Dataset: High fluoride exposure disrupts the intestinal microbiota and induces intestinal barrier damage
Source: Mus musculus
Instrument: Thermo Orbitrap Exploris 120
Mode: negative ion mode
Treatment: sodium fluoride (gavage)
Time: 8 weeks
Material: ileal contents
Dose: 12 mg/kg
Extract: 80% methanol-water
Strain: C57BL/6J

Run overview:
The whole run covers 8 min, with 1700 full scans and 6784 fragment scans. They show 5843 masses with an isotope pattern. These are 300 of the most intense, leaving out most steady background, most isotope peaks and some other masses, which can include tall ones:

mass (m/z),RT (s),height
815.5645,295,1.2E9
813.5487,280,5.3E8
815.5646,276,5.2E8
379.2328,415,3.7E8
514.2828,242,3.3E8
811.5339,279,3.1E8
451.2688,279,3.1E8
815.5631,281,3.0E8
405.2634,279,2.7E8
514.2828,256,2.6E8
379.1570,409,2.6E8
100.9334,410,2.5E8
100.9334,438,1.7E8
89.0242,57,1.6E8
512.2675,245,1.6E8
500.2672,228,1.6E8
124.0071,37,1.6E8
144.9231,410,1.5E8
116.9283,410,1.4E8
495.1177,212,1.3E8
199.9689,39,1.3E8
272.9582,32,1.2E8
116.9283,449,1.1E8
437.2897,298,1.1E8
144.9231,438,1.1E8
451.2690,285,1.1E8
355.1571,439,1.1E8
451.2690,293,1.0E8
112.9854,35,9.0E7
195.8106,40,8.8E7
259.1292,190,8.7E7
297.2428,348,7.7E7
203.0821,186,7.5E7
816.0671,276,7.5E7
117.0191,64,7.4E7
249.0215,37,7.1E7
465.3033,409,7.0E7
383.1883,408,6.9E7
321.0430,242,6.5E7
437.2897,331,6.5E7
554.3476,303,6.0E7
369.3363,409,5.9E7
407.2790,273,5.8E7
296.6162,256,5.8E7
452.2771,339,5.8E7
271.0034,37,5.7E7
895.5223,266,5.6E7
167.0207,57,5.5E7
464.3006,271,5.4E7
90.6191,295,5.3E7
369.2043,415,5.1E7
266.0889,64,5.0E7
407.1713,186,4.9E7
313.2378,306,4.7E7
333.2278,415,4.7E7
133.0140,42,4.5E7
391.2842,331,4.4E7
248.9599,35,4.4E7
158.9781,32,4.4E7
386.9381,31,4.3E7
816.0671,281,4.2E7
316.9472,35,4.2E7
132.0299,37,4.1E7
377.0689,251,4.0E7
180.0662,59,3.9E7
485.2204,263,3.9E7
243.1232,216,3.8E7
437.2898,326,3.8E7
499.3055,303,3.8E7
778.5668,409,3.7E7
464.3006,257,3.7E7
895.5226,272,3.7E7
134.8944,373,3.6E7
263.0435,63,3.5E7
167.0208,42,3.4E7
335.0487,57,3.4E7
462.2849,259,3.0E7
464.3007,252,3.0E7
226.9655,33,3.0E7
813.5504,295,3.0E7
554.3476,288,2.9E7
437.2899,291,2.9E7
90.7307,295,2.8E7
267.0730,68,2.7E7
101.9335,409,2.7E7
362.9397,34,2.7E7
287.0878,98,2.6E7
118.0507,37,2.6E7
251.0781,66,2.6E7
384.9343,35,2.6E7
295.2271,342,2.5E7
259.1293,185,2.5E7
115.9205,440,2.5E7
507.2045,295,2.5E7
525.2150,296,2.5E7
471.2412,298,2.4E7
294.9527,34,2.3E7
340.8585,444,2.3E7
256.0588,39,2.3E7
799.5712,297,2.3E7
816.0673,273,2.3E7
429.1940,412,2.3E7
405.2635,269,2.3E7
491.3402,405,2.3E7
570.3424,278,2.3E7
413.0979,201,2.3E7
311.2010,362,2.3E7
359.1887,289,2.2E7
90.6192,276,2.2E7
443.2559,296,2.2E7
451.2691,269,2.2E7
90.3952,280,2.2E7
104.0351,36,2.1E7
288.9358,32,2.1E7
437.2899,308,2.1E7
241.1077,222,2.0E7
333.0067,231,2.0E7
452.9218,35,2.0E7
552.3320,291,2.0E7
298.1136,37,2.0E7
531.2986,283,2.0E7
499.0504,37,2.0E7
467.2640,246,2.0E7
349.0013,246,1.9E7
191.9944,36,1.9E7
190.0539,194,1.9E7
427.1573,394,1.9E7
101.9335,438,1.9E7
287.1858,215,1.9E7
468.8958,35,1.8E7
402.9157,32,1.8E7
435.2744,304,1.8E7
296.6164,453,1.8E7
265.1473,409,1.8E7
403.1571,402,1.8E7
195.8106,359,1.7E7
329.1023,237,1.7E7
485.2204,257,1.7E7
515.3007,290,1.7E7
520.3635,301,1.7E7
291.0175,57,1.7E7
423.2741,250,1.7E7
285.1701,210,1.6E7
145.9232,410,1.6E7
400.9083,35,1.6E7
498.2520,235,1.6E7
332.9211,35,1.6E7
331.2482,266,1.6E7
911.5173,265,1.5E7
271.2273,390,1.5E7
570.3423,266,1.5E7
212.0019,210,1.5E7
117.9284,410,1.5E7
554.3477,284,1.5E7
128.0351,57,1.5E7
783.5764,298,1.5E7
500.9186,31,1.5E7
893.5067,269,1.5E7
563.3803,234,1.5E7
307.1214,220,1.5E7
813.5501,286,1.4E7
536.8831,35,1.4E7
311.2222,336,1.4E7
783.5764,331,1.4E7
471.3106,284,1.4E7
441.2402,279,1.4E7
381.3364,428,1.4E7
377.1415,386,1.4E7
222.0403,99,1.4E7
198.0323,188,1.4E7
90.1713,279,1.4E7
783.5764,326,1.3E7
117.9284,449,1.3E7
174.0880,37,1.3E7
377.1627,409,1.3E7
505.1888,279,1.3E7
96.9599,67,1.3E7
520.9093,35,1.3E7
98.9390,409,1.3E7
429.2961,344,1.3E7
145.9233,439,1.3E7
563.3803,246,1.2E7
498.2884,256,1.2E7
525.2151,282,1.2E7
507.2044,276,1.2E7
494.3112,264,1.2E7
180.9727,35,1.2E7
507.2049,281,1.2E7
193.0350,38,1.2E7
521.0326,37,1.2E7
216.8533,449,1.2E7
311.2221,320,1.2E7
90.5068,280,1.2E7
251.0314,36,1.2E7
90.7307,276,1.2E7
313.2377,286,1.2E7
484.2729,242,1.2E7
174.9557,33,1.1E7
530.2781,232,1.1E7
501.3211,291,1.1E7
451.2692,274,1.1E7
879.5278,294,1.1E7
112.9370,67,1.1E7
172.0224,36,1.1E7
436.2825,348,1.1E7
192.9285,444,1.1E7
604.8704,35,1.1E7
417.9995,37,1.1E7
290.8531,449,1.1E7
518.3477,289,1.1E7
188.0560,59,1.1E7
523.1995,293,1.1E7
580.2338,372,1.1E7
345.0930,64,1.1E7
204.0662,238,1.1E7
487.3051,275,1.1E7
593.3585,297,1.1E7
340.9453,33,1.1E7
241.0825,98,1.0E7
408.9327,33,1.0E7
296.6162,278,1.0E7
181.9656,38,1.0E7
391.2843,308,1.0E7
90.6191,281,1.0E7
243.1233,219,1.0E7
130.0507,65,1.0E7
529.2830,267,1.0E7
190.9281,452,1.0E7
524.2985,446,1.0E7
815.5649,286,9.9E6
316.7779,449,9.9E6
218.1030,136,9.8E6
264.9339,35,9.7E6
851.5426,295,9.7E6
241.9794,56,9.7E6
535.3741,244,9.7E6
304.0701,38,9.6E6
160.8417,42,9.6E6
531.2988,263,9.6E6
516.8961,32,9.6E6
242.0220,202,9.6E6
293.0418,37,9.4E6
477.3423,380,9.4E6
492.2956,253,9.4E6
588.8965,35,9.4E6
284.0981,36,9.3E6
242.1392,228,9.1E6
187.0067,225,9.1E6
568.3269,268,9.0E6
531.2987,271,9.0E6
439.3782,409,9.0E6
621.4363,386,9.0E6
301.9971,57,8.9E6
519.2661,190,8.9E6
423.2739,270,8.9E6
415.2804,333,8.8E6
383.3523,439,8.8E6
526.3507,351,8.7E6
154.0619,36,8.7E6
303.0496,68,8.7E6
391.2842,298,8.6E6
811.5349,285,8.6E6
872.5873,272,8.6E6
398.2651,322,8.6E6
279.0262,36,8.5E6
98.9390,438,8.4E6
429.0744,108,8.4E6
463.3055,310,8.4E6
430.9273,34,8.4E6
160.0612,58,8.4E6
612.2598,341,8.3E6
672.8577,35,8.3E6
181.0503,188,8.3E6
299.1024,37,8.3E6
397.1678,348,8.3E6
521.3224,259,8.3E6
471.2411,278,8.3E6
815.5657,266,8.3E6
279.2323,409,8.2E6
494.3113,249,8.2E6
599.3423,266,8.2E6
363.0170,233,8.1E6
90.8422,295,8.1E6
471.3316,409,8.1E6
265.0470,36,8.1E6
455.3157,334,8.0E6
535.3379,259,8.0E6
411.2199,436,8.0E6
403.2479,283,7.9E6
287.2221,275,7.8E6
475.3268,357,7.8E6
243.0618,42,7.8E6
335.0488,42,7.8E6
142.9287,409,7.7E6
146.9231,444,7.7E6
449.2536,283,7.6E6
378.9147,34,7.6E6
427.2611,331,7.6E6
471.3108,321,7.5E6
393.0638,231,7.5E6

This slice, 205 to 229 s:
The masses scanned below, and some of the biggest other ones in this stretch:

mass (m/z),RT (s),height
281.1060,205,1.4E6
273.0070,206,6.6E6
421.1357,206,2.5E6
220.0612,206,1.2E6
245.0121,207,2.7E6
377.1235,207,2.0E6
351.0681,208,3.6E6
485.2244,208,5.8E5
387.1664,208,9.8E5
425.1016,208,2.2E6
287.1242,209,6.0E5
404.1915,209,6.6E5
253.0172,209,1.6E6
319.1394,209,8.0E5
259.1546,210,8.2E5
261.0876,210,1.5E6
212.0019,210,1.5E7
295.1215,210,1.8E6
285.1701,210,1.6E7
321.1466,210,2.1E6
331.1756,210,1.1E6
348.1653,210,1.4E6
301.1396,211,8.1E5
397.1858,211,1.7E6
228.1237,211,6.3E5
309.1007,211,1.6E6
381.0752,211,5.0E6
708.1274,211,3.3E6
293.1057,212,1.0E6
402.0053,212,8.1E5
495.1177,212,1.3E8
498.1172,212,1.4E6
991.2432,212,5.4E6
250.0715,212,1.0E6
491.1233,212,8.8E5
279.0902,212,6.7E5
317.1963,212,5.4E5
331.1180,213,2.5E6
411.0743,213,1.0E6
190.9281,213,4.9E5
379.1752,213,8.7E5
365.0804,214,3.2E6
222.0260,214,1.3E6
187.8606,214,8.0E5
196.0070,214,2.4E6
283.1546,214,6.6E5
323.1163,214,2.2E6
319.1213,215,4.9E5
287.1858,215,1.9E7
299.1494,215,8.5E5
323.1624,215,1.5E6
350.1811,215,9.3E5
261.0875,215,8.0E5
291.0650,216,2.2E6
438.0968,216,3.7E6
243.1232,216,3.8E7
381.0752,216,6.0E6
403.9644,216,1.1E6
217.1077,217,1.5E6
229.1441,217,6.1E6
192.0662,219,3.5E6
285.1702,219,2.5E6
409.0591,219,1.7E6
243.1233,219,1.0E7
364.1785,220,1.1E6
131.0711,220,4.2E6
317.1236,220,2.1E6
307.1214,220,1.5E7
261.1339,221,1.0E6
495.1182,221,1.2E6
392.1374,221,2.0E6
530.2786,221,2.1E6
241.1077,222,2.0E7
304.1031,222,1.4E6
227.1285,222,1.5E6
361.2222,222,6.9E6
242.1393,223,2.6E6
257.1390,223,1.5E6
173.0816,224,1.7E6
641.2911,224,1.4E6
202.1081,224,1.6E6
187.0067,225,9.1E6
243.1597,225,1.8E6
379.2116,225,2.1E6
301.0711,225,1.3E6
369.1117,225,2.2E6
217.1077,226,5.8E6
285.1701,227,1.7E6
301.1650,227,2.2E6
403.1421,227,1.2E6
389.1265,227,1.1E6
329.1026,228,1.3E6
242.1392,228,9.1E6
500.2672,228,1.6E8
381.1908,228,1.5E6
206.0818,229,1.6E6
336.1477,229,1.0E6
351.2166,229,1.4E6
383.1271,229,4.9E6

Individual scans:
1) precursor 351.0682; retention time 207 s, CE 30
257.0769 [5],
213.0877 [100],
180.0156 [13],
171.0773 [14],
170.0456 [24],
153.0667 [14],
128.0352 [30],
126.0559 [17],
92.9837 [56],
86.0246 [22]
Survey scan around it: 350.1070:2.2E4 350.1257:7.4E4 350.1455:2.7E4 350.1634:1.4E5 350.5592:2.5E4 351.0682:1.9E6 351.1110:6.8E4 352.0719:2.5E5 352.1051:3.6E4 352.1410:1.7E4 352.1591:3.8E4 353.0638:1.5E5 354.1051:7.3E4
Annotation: Likely formula C12H20N2O6S2 ([M-H]-, ion C12H19N2O6S2-). Class: Carboxylic acids and derivatives.
Peak assignments: 86.0246 C3H4NO2-; 126.0559 C6H8NO2-; 128.0352 C5H6NO3-; 153.0667 C7H9N2O2-; 170.0456 C7H8NO4-; 171.0773 C7H11N2O3-; 180.0156 C5H10NO2S2-; 213.0877 C9H13N2O4-; 257.0769 C10H13N2O6- (loss of C2H6S2)

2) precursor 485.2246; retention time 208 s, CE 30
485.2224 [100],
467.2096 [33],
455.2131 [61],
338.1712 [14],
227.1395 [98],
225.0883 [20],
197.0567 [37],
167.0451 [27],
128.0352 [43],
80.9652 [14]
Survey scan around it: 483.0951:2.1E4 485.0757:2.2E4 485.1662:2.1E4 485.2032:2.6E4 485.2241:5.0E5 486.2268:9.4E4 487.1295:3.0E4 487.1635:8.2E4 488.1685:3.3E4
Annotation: Likely formula C21H34N4O9 ([M-H]-, ion C21H33N4O9-).
Peak assignments: 128.0352 C5H6NO3-; 167.0451 C7H7N2O3-; 197.0567 C8H9N2O4-; 225.0883 C10H13N2O4-; 227.1395 C11H19N2O3-; 338.1712 C16H24N3O5-; 455.2131 C20H31N4O8- (loss of CH2O); 485.2224 C21H33N4O9- precursor

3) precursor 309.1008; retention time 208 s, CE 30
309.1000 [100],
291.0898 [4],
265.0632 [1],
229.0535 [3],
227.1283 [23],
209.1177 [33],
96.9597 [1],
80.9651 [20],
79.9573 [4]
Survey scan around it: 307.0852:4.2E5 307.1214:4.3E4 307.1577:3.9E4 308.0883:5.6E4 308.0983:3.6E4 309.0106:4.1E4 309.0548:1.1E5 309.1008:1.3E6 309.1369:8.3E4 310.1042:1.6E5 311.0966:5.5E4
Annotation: Composition C12H21O7S-; not identified further.
Peak assignments: 80.9651 HO3S-; 96.9597 HO4S-; 209.1177 C12H17O3-; 227.1283 C12H19O4- (loss of H2O3S); 229.0535 C10H13O4S-; 291.0898 C12H19O6S- (loss of H2O); 309.1000 C12H21O7S- precursor

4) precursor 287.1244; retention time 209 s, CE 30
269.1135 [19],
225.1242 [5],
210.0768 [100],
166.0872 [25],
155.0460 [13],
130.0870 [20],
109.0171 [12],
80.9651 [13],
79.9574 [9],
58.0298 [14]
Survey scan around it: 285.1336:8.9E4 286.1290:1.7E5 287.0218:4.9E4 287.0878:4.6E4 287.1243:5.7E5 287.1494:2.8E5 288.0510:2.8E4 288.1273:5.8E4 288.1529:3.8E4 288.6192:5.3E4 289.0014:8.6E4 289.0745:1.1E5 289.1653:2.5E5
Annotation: Composition C12H19N2O6-; not identified further. Class: Carboxylic acids and derivatives.
Peak assignments: 58.0298 C2H4NO-; 109.0171 C5H3NO2-•; 130.0870 C6H12NO2-; 155.0460 C6H7N2O3-; 166.0872 C9H12NO2-; 210.0768 C10H12NO4- (loss of C2H7NO2); 225.1242 C11H17N2O3- (loss of CH2O3); 269.1135 C12H17N2O5- (loss of H2O)

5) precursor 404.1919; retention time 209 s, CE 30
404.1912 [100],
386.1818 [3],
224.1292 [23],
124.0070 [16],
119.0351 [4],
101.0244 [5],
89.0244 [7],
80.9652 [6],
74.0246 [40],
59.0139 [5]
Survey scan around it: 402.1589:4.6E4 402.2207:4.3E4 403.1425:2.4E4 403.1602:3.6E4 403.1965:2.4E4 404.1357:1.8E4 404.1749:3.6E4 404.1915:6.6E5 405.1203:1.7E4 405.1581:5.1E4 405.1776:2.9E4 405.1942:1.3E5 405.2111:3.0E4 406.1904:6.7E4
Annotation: Likely formula C18H31NO9 ([M-H]-, ion C18H30NO9-).
Peak assignments: 59.0139 C2H3O2-; 74.0246 C2H4NO2-; 89.0244 C3H5O3-; 101.0244 C4H5O3-; 119.0351 C4H7O4-; 224.1292 C12H18NO3-; 386.1818 C18H28NO8- (loss of H2O); 404.1912 C18H30NO9- precursor

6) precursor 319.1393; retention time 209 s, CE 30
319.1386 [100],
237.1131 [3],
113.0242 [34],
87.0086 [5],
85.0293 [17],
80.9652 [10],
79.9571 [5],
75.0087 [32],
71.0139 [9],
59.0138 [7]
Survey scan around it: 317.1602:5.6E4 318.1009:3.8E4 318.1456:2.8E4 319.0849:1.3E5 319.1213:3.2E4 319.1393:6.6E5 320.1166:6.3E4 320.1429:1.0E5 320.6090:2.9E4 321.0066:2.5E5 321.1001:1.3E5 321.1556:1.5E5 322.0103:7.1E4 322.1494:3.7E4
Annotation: Likely formula C14H24O8 ([M-H]-, ion C14H23O8-).
Peak assignments: 59.0138 C2H3O2-; 71.0139 C3H3O2-; 75.0087 C2H3O3-; 85.0293 C4H5O2-; 87.0086 C3H3O3-; 113.0242 C5H5O3-; 237.1131 C13H17O4-; 319.1386 C14H23O8- precursor

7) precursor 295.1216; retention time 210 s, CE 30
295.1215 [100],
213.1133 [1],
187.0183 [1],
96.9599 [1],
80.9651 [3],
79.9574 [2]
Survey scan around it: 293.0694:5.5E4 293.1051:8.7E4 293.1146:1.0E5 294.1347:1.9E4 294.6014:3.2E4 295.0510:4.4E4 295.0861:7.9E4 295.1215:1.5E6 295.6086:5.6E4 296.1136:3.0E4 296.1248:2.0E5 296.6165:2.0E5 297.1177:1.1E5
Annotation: Likely formula C12H24O6S ([M-H]-, ion C12H23O6S-).
Candidates for C12H24O6S [M-H]-, with the chance of each: decyl 2-sulfooxyacetate, CCCCCCCCCCOC(=O)COS(=O)(=O)O (13%); not listed (87%)
Peak assignments: 80.9651 HO3S-; 96.9599 HO4S-; 213.1133 C11H17O4-; 295.1215 C12H23O6S- precursor

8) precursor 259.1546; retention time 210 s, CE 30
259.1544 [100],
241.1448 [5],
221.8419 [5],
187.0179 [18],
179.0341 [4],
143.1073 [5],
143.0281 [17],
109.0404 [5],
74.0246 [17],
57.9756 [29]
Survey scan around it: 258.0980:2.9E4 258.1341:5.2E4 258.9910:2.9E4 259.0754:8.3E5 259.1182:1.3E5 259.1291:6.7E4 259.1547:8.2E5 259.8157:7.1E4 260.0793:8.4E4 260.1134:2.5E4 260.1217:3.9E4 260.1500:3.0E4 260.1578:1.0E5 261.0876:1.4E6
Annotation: Tentative composition C13H23O5-. The spectrum may be mixed.

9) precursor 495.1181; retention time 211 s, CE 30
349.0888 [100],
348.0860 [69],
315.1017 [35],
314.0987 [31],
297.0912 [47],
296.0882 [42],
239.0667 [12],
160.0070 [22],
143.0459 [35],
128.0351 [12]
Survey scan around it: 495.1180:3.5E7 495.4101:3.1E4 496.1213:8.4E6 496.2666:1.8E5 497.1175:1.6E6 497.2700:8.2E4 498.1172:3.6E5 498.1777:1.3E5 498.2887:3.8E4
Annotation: Candidate ion formulas, none certain: C20H23N4O9S- 0.40.

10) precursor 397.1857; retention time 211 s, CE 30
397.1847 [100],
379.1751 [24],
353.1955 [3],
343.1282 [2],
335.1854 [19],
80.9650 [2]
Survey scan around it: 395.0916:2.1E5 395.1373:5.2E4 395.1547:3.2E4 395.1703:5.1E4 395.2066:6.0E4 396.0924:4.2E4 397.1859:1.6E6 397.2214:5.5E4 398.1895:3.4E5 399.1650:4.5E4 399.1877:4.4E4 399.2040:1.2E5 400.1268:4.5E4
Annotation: Likely formula C20H30O8 ([M-H]-, ion C20H29O8-).
Peak assignments: 335.1854 C19H27O5- (loss of CH2O3); 353.1955 C19H29O6- (loss of CO2); 379.1751 C20H27O7- (loss of H2O); 397.1847 C20H29O8- precursor

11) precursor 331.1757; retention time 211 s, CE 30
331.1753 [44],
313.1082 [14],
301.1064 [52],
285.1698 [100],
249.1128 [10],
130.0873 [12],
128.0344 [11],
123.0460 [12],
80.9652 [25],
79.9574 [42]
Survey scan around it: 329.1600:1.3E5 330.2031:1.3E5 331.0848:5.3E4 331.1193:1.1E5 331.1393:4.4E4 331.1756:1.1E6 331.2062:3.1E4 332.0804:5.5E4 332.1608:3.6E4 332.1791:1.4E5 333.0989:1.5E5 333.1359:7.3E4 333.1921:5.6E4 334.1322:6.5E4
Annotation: Tentative composition C16H27O7-.

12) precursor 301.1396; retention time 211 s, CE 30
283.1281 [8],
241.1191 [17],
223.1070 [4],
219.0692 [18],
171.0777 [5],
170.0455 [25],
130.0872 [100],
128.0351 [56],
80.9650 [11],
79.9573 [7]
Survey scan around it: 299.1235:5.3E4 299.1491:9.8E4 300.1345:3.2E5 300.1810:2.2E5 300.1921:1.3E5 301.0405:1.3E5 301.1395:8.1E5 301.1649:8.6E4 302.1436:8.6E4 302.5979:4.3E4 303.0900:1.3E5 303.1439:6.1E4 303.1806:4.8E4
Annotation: Composition C13H21N2O6-; not identified further. Class: Carboxylic acids and derivatives.
Peak assignments: 128.0351 C5H6NO3-; 130.0872 C6H12NO2-; 170.0455 C7H8NO4-; 171.0777 C7H11N2O3-; 241.1191 C11H17N2O4- (loss of C2H4O2)

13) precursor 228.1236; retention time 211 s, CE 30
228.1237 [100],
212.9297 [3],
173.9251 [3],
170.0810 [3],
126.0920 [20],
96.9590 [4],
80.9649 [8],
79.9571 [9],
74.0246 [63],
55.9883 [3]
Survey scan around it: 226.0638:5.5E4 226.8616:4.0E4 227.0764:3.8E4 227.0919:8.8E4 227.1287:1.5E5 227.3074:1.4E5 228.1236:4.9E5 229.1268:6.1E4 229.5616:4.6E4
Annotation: Likely formula C11H19NO4 ([M-H]-, ion C11H18NO4-). This scan alone may not settle the call.
Candidates for C11H19NO4 [M-H]-, with the chance of each: CCC(=O)CCCCCC(=O)NCC(=O)O (in silico) (10%); not listed (90%)
Peak assignments: 74.0246 C2H4NO2-; 126.0920 C7H12NO-; 170.0810 C8H12NO3- (loss of C3H6O); 228.1237 C11H18NO4- precursor

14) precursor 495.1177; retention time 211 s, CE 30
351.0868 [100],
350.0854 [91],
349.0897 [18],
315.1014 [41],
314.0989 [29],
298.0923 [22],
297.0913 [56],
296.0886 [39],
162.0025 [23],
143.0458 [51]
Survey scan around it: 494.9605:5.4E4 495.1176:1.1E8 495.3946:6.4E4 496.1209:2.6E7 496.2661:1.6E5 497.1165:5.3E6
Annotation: Candidate ion formulas, none certain: C20H23N4O9S- 0.22.

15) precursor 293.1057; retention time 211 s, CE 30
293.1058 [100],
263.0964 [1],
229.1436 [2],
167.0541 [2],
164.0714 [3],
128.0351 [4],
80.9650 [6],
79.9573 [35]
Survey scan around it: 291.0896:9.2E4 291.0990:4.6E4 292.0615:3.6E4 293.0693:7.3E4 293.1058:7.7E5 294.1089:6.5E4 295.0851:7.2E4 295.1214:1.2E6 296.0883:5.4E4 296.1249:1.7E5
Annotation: Candidate ion formulas, none certain: C12H21O6S- 0.20.

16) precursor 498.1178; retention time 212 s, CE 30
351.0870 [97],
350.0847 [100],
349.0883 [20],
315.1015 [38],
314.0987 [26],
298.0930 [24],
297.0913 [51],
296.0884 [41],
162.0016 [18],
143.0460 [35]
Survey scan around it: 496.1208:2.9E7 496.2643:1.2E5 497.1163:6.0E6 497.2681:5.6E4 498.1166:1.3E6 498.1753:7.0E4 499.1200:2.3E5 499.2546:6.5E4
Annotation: Unassigned.

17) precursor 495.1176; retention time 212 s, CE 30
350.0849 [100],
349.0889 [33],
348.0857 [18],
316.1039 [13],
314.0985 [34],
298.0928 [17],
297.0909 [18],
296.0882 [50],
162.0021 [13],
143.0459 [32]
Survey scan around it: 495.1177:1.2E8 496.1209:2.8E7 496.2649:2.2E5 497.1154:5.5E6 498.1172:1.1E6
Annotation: Unknown.

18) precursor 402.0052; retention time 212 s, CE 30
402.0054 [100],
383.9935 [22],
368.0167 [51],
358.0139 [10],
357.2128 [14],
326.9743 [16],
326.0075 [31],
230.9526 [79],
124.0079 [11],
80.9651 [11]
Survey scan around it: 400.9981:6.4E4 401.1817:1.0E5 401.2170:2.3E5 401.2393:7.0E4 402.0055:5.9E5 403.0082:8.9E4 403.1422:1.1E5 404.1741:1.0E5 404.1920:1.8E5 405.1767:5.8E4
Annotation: Losses from the precursor: H2O to 383.9935, H2S to 368.0167, C2H5NO2 to 326.9743.

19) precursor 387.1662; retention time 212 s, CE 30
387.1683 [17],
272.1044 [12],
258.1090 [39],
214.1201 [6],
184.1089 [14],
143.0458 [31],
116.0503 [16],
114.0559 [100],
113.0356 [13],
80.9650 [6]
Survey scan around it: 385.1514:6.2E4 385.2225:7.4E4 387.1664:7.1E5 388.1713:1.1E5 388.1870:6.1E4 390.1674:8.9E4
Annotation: Tentatively NC(CO)C(=O)NC(Cc1c[nH]c2ccccc12)C(=O)N1CCCC1C(=O)O or a related isomer (C19H24N4O5, [M-H]-). Class: Carboxylic acids and derivatives.
Peak assignments: 113.0356 C4H5N2O2-; 114.0559 C5H8NO2-; 116.0503 C8H6N-; 143.0458 C5H7N2O3-; 184.1089 C8H14N3O2-; 214.1201 C9H16N3O3-; 258.1090 C10H16N3O5-; 272.1044 C14H14N3O3-; 387.1683 C19H23N4O5- precursor

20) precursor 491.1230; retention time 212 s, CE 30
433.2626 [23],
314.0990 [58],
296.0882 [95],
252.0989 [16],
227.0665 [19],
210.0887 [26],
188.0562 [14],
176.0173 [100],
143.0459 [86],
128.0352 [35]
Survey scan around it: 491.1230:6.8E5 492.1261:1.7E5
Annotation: Candidate ion formulas, none certain: C21H23N4O8S- 0.15.

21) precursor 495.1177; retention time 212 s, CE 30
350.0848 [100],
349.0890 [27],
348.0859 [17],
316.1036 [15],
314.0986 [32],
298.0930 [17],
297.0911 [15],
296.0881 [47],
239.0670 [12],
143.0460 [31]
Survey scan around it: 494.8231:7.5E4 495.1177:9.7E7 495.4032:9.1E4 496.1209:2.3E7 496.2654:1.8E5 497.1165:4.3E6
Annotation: Not annotated.

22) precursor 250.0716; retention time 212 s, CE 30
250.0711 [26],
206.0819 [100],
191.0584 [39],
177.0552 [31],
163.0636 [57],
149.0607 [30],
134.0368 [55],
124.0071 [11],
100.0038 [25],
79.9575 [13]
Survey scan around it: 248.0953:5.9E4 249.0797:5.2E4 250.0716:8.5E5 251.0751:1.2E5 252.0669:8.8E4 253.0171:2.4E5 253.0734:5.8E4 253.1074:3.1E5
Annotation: [M-H]- of C12H13NO5; best candidate, uncertain: N-feruloylglycine, COc1cc(C=CC(=O)NCC(=O)O)ccc1O. Class: Carboxylic acids and derivatives.
Candidates for C12H13NO5 [M-H]-, with the chance of each: N-feruloylglycine, COc1cc(C=CC(=O)NCC(=O)O)ccc1O (52%); not listed (48%)
Peak assignments: 100.0038 C3H2NO3-; 134.0368 C8H6O2-•; 149.0607 C9H9O2-; 163.0636 C9H9NO2-•; 177.0552 C10H9O3- (loss of C2H3NO2); 191.0584 C10H9NO3-•; 206.0819 C11H12NO3- (loss of CO2); 250.0711 C12H12NO5- precursor

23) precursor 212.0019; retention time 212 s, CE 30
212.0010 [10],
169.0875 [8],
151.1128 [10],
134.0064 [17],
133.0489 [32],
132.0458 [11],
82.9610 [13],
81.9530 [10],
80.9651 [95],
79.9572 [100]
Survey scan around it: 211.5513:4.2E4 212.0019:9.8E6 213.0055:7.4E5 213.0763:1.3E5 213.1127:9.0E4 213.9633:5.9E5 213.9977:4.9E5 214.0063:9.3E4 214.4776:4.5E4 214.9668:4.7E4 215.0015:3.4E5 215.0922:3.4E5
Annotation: [M-H]- of C8H7NO4S, probably Indoxyl sulfate, O=S(=O)(O)Oc1c[nH]c2ccccc12. Class: Organic sulfuric acids and derivatives.
Candidates for C8H7NO4S [M-H]-, with the chance of each: Indoxyl sulfate, O=S(=O)(O)Oc1c[nH]c2ccccc12 (84%); not listed (16%)
Peak assignments: 80.9651 HO3S-; 132.0458 C8H6NO- (piece *Oc1c[nH]c2ccccc12); 134.0064 C7H4NS- (loss of CH2O4); 212.0010 C8H6NO4S- precursor

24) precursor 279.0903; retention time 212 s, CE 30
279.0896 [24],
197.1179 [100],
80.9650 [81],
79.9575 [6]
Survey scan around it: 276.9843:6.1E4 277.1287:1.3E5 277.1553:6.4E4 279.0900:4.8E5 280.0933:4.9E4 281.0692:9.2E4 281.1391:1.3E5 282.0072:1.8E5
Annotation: Composition C11H19O6S-; not identified further.
Peak assignments: 80.9650 HO3S-; 197.1179 C11H17O3- (loss of H2O3S); 279.0896 C11H19O6S- precursor

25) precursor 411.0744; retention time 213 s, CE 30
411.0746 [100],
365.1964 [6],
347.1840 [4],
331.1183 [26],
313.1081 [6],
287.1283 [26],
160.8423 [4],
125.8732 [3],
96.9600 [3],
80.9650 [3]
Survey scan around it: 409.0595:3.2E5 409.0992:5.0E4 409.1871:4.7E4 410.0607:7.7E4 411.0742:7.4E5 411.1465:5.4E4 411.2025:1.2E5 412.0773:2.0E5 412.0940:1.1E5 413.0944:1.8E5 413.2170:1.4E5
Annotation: Likely formula C18H20O9S ([M-H]-, ion C18H19O9S-). This scan alone may not settle the call.
Candidates for C18H20O9S [M-H]-, with the chance of each: COc1ccc(C2Oc3cc(OS(=O)(=O)O)cc(OC)c3CC2O)cc1OC (7%); O=C(O)CCc1ccc(OS(=O)(=O)O)c(-c2cc(CC(O)CO)ccc2O)c1 (in silico) (4%); not listed (89%)
Peak assignments: 80.9650 HO3S-; 96.9600 HO4S-; 287.1283 C17H19O4-; 313.1081 C18H17O5- (loss of H2O4S); 331.1183 C18H19O6- (loss of SO3); 411.0746 C18H19O9S- precursor

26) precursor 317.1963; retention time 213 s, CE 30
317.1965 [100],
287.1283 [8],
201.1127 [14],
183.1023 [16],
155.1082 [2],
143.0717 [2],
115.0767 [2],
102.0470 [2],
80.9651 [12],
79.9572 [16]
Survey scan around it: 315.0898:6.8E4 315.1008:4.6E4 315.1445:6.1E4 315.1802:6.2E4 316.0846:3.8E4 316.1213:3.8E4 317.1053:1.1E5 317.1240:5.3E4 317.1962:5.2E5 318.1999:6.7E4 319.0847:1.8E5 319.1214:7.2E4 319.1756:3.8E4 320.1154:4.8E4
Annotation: Tentative composition C16H29O6-.
Peak assignments: 102.0470 C8H6-•; 115.0767 C6H11O2-; 143.0717 C7H11O3-; 155.1082 C9H15O2-; 183.1023 C10H15O3-; 201.1127 C10H17O4-; 317.1965 C16H29O6- precursor

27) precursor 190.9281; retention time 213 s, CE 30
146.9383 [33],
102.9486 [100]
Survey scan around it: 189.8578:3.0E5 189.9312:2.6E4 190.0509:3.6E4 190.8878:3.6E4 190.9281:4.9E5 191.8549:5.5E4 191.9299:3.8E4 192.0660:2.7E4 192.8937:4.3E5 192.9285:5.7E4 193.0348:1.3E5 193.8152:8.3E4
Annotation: Likely inorganic or metal-containing ion.

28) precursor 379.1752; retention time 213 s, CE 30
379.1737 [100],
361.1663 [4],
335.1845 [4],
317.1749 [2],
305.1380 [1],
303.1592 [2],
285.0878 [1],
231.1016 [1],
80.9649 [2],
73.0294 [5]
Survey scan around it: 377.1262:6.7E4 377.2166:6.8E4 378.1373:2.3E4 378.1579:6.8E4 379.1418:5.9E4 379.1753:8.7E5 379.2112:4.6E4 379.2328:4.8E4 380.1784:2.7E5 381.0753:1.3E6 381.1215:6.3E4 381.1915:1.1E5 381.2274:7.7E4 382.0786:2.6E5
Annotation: Composition C20H27O7-; not identified further.

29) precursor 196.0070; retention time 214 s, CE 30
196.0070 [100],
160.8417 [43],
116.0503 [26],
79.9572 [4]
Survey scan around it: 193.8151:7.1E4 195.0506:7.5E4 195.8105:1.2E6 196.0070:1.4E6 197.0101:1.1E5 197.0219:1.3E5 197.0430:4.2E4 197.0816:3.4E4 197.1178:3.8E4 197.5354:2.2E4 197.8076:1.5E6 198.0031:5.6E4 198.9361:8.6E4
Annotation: Composition C8H6NO3S-; not identified further. This scan alone may not settle the call.

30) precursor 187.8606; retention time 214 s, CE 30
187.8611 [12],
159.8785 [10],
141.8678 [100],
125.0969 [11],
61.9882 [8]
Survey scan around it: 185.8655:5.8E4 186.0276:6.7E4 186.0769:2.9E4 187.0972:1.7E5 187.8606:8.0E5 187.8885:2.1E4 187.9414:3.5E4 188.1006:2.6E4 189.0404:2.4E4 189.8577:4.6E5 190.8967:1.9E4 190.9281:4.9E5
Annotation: Likely inorganic or metal-containing ion.

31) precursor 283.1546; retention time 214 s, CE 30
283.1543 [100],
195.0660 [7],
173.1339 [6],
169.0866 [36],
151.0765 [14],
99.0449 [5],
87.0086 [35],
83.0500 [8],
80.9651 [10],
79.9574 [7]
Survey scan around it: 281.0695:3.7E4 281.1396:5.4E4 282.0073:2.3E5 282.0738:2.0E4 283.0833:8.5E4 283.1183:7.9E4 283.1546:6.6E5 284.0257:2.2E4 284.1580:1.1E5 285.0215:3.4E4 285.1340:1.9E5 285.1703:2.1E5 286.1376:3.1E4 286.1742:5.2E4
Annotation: Composition C15H23O5-; not identified further.
Peak assignments: 83.0500 C5H7O-; 87.0086 C3H3O3-; 99.0449 C5H7O2-; 151.0765 C9H11O2-; 169.0866 C9H13O3-; 173.1339 C13H17-; 195.0660 C10H11O4- (loss of C5H12O); 283.1543 C15H23O5- precursor

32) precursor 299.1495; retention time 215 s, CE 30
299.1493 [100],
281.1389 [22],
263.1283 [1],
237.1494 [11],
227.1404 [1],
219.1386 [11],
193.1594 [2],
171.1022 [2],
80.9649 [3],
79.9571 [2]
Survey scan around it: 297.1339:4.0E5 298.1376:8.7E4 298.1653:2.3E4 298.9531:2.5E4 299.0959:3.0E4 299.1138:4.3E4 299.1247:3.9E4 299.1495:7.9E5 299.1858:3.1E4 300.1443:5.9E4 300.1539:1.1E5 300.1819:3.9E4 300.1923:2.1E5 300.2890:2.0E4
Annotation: Likely formula C15H24O6 ([M-H]-, ion C15H23O6-).
Candidates for C15H24O6 [M-H]-, with the chance of each: 3-[3,5-bis(2-carboxyethyl)cyclohexyl]propanoic acid, O=C(O)CCC1CC(CCC(=O)O)CC(CCC(=O)O)C1 (7%); CC(O)C1CC(=O)C(CCCCCCC(=O)O)C1C(=O)O (4%); not listed (89%)
Peak assignments: 171.1022 C9H15O3-; 193.1594 C13H21O-; 219.1386 C14H19O2- (loss of CH4O4); 237.1494 C14H21O3- (loss of CH2O3); 263.1283 C15H19O4- (loss of 2 H2O); 281.1389 C15H21O5- (loss of H2O); 299.1493 C15H23O6- precursor

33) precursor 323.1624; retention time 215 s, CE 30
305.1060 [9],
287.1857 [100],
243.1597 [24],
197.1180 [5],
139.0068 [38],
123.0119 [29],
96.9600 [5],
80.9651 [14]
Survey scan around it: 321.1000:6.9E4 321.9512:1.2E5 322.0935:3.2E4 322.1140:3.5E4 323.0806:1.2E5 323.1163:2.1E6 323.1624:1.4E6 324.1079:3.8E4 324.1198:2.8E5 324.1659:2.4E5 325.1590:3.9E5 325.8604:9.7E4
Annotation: Likely formula C15H28O5 ([M+Cl]-, ion C15H28ClO5-). This ion alone may not settle the call.
Peak assignments: 243.1597 C13H23O4- (loss of C2H5ClO); 287.1857 C15H27O5- (loss of HCl)

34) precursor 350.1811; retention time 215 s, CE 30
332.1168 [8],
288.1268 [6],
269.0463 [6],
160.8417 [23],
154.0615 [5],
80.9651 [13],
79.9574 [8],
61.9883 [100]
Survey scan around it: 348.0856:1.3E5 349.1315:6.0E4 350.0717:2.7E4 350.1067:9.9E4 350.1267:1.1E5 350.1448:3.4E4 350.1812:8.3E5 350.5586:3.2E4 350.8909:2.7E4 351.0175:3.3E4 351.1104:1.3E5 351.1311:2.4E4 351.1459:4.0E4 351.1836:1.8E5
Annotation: Comes out with scan 33, and the two masses fit one molecule, C15H28O5, as [M+Cl]- there and [M+NO3]- here. Going by this scan only: Candidate ion formulas, none certain: C15H28NO8- 0.29.

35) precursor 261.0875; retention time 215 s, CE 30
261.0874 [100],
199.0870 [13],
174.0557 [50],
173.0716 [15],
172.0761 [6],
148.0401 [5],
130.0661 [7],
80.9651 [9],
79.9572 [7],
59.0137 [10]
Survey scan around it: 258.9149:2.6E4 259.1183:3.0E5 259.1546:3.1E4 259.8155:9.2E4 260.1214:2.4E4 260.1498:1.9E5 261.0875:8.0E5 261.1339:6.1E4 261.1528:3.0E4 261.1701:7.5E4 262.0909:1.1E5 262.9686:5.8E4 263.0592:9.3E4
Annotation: Tentative composition C13H13N2O4-.
Peak assignments: 59.0137 C2H3O2-; 130.0661 C9H8N-; 148.0401 C8H6NO2-; 172.0761 C11H10NO- (loss of C2H3NO3); 173.0716 C10H9N2O- (loss of C3H4O3); 174.0557 C10H8NO2- (loss of C3H5NO2); 199.0870 C12H11N2O- (loss of CH2O3); 261.0874 C13H13N2O4- precursor

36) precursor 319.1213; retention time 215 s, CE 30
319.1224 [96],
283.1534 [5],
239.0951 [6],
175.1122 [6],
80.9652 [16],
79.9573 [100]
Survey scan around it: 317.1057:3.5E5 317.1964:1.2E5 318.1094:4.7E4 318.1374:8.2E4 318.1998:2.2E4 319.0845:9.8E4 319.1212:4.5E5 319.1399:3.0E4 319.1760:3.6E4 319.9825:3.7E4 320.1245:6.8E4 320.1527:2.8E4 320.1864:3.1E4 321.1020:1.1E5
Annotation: Tentative composition C14H23O6S-.
Peak assignments: 80.9652 HO3S-; 175.1122 C12H15O-; 239.0951 C9H19O5S- (loss of C5H4O); 319.1224 C14H23O6S- precursor

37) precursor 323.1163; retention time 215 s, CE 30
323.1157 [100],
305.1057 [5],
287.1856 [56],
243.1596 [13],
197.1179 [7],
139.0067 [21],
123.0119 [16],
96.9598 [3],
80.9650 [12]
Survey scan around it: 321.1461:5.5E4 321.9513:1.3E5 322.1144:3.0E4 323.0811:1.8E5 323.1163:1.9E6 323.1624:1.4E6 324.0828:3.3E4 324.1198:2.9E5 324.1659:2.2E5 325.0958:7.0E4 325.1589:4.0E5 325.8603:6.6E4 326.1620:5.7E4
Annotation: Tentative composition C13H23O7S-. This ion alone may not settle the call.
Peak assignments: 80.9650 HO3S-; 96.9598 HO4S-; 123.0119 C3H7O3S-; 139.0067 C3H7O4S-; 197.1179 C11H17O3-; 243.1596 C13H23O4- (loss of SO3); 305.1057 C13H21O6S- (loss of H2O); 323.1157 C13H23O7S- precursor

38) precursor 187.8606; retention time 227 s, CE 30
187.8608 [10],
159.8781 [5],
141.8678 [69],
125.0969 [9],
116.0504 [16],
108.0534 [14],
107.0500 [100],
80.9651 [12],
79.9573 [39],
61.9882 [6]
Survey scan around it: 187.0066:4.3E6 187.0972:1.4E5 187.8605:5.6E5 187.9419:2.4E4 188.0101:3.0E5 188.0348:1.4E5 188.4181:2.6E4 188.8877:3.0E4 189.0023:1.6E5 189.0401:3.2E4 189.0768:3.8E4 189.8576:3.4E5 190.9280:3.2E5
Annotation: Likely inorganic or metal-containing ion. This scan alone may not settle the call. The spectrum may be mixed.

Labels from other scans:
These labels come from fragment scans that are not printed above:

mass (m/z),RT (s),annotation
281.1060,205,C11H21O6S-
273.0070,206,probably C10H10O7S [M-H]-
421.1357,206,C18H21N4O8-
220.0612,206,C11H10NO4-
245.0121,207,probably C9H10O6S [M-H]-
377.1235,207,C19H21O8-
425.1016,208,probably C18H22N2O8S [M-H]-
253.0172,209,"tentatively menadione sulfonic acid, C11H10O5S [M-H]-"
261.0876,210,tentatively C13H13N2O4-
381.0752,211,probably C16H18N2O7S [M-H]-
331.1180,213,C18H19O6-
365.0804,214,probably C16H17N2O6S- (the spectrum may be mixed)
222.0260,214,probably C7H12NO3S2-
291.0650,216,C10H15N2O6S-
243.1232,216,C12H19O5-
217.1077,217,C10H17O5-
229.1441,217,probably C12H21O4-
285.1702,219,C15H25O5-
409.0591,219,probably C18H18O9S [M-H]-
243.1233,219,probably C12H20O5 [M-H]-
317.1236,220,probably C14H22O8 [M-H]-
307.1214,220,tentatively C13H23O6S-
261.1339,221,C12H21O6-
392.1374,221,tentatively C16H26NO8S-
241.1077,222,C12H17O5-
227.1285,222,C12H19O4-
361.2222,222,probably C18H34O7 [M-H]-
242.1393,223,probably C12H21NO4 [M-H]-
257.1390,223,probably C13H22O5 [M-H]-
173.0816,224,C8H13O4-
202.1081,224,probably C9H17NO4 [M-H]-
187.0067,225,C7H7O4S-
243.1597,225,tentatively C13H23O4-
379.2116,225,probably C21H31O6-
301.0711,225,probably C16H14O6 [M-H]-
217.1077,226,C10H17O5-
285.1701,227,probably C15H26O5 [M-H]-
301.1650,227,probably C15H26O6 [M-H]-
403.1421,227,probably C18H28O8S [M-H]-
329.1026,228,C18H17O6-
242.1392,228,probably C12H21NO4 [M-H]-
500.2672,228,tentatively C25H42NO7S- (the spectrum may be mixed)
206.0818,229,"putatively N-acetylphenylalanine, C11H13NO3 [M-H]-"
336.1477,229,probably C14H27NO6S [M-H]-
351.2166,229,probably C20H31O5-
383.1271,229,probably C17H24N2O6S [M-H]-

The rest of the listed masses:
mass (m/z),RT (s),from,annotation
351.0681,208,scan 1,probably C12H20N2O6S2 [M-H]-
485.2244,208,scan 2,probably C21H34N4O9 [M-H]-
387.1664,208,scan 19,"tentatively NC(CO)C(=O)NC(Cc1c[nH]c2ccccc12)C(=O)N1CCCC1C(=O)O or an isomer, C19H24N4O5 [M-H]-"
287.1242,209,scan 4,C12H19N2O6-
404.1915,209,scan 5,probably C18H31NO9 [M-H]-
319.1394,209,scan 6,probably C14H24O8 [M-H]-
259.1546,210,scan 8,tentatively C13H23O5- (the spectrum may be mixed)
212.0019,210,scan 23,"likely Indoxyl sulfate, C8H7NO4S [M-H]-"
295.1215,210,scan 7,probably C12H24O6S [M-H]-
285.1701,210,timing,probably [M-H]- of the molecule that gives 331.1756 (tentatively C15H26O5)
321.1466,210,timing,probably [M+Cl]- of the molecule that gives 331.1756 (tentatively C15H26O5)
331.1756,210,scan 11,"tentatively C16H27O7-, which with 285.1701, 321.1466 and 348.1653 fits [M+HCOO]- of C15H26O5"
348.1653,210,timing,probably [M+NO3]- of the molecule that gives 331.1756 (tentatively C15H26O5)
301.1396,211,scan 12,C13H21N2O6-
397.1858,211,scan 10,probably C20H30O8 [M-H]-
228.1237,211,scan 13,probably C11H19NO4 [M-H]-
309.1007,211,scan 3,C12H21O7S-
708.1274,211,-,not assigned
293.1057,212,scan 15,not assigned
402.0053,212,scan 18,not assigned
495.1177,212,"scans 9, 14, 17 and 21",not assigned
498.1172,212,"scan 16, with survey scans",probably an isotope peak of 495.1177
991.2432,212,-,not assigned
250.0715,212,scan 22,"tentatively N-feruloylglycine, C12H13NO5 [M-H]-"
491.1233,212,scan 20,not assigned
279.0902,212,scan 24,C11H19O6S-
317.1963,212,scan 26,tentatively C16H29O6-
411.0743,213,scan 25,probably C18H20O9S [M-H]-
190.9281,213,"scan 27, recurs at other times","probably an inorganic or metal-containing ion (perhaps background, or a peak's tail)"
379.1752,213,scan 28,probably C20H27O7-
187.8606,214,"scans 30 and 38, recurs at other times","probably an inorganic or metal-containing ion (perhaps background, or a peak's tail)"
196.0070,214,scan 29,probably C8H6NO3S-
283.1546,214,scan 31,C15H23O5-
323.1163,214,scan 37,tentatively C13H23O7S-
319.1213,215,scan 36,tentatively C14H23O6S-
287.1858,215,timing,probably [M-H]- of the molecule that gives 323.1624 (C15H28O5)
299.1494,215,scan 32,probably C15H24O6 [M-H]-
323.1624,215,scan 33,probably C15H28O5 [M+Cl]-
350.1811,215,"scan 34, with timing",probably [M+NO3]- of the molecule that gives 323.1624 (C15H28O5)
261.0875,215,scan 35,tentatively C13H13N2O4-
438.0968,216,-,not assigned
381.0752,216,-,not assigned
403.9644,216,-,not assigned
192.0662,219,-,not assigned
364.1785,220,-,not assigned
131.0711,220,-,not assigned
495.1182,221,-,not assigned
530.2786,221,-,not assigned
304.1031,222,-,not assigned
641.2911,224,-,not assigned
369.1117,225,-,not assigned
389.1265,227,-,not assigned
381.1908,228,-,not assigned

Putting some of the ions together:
- At 210 s, 4 masses probably come from one molecule, C15H26O5: 331.1756 [M+HCOO]-, 285.1701 [M-H]-, 321.1466 [M+Cl]- and 348.1653 [M+NO3]-.
- At 215 s, 3 masses probably come from one molecule, C15H28O5: 323.1624 [M+Cl]-, 287.1858 [M-H]- and 350.1811 [M+NO3]-.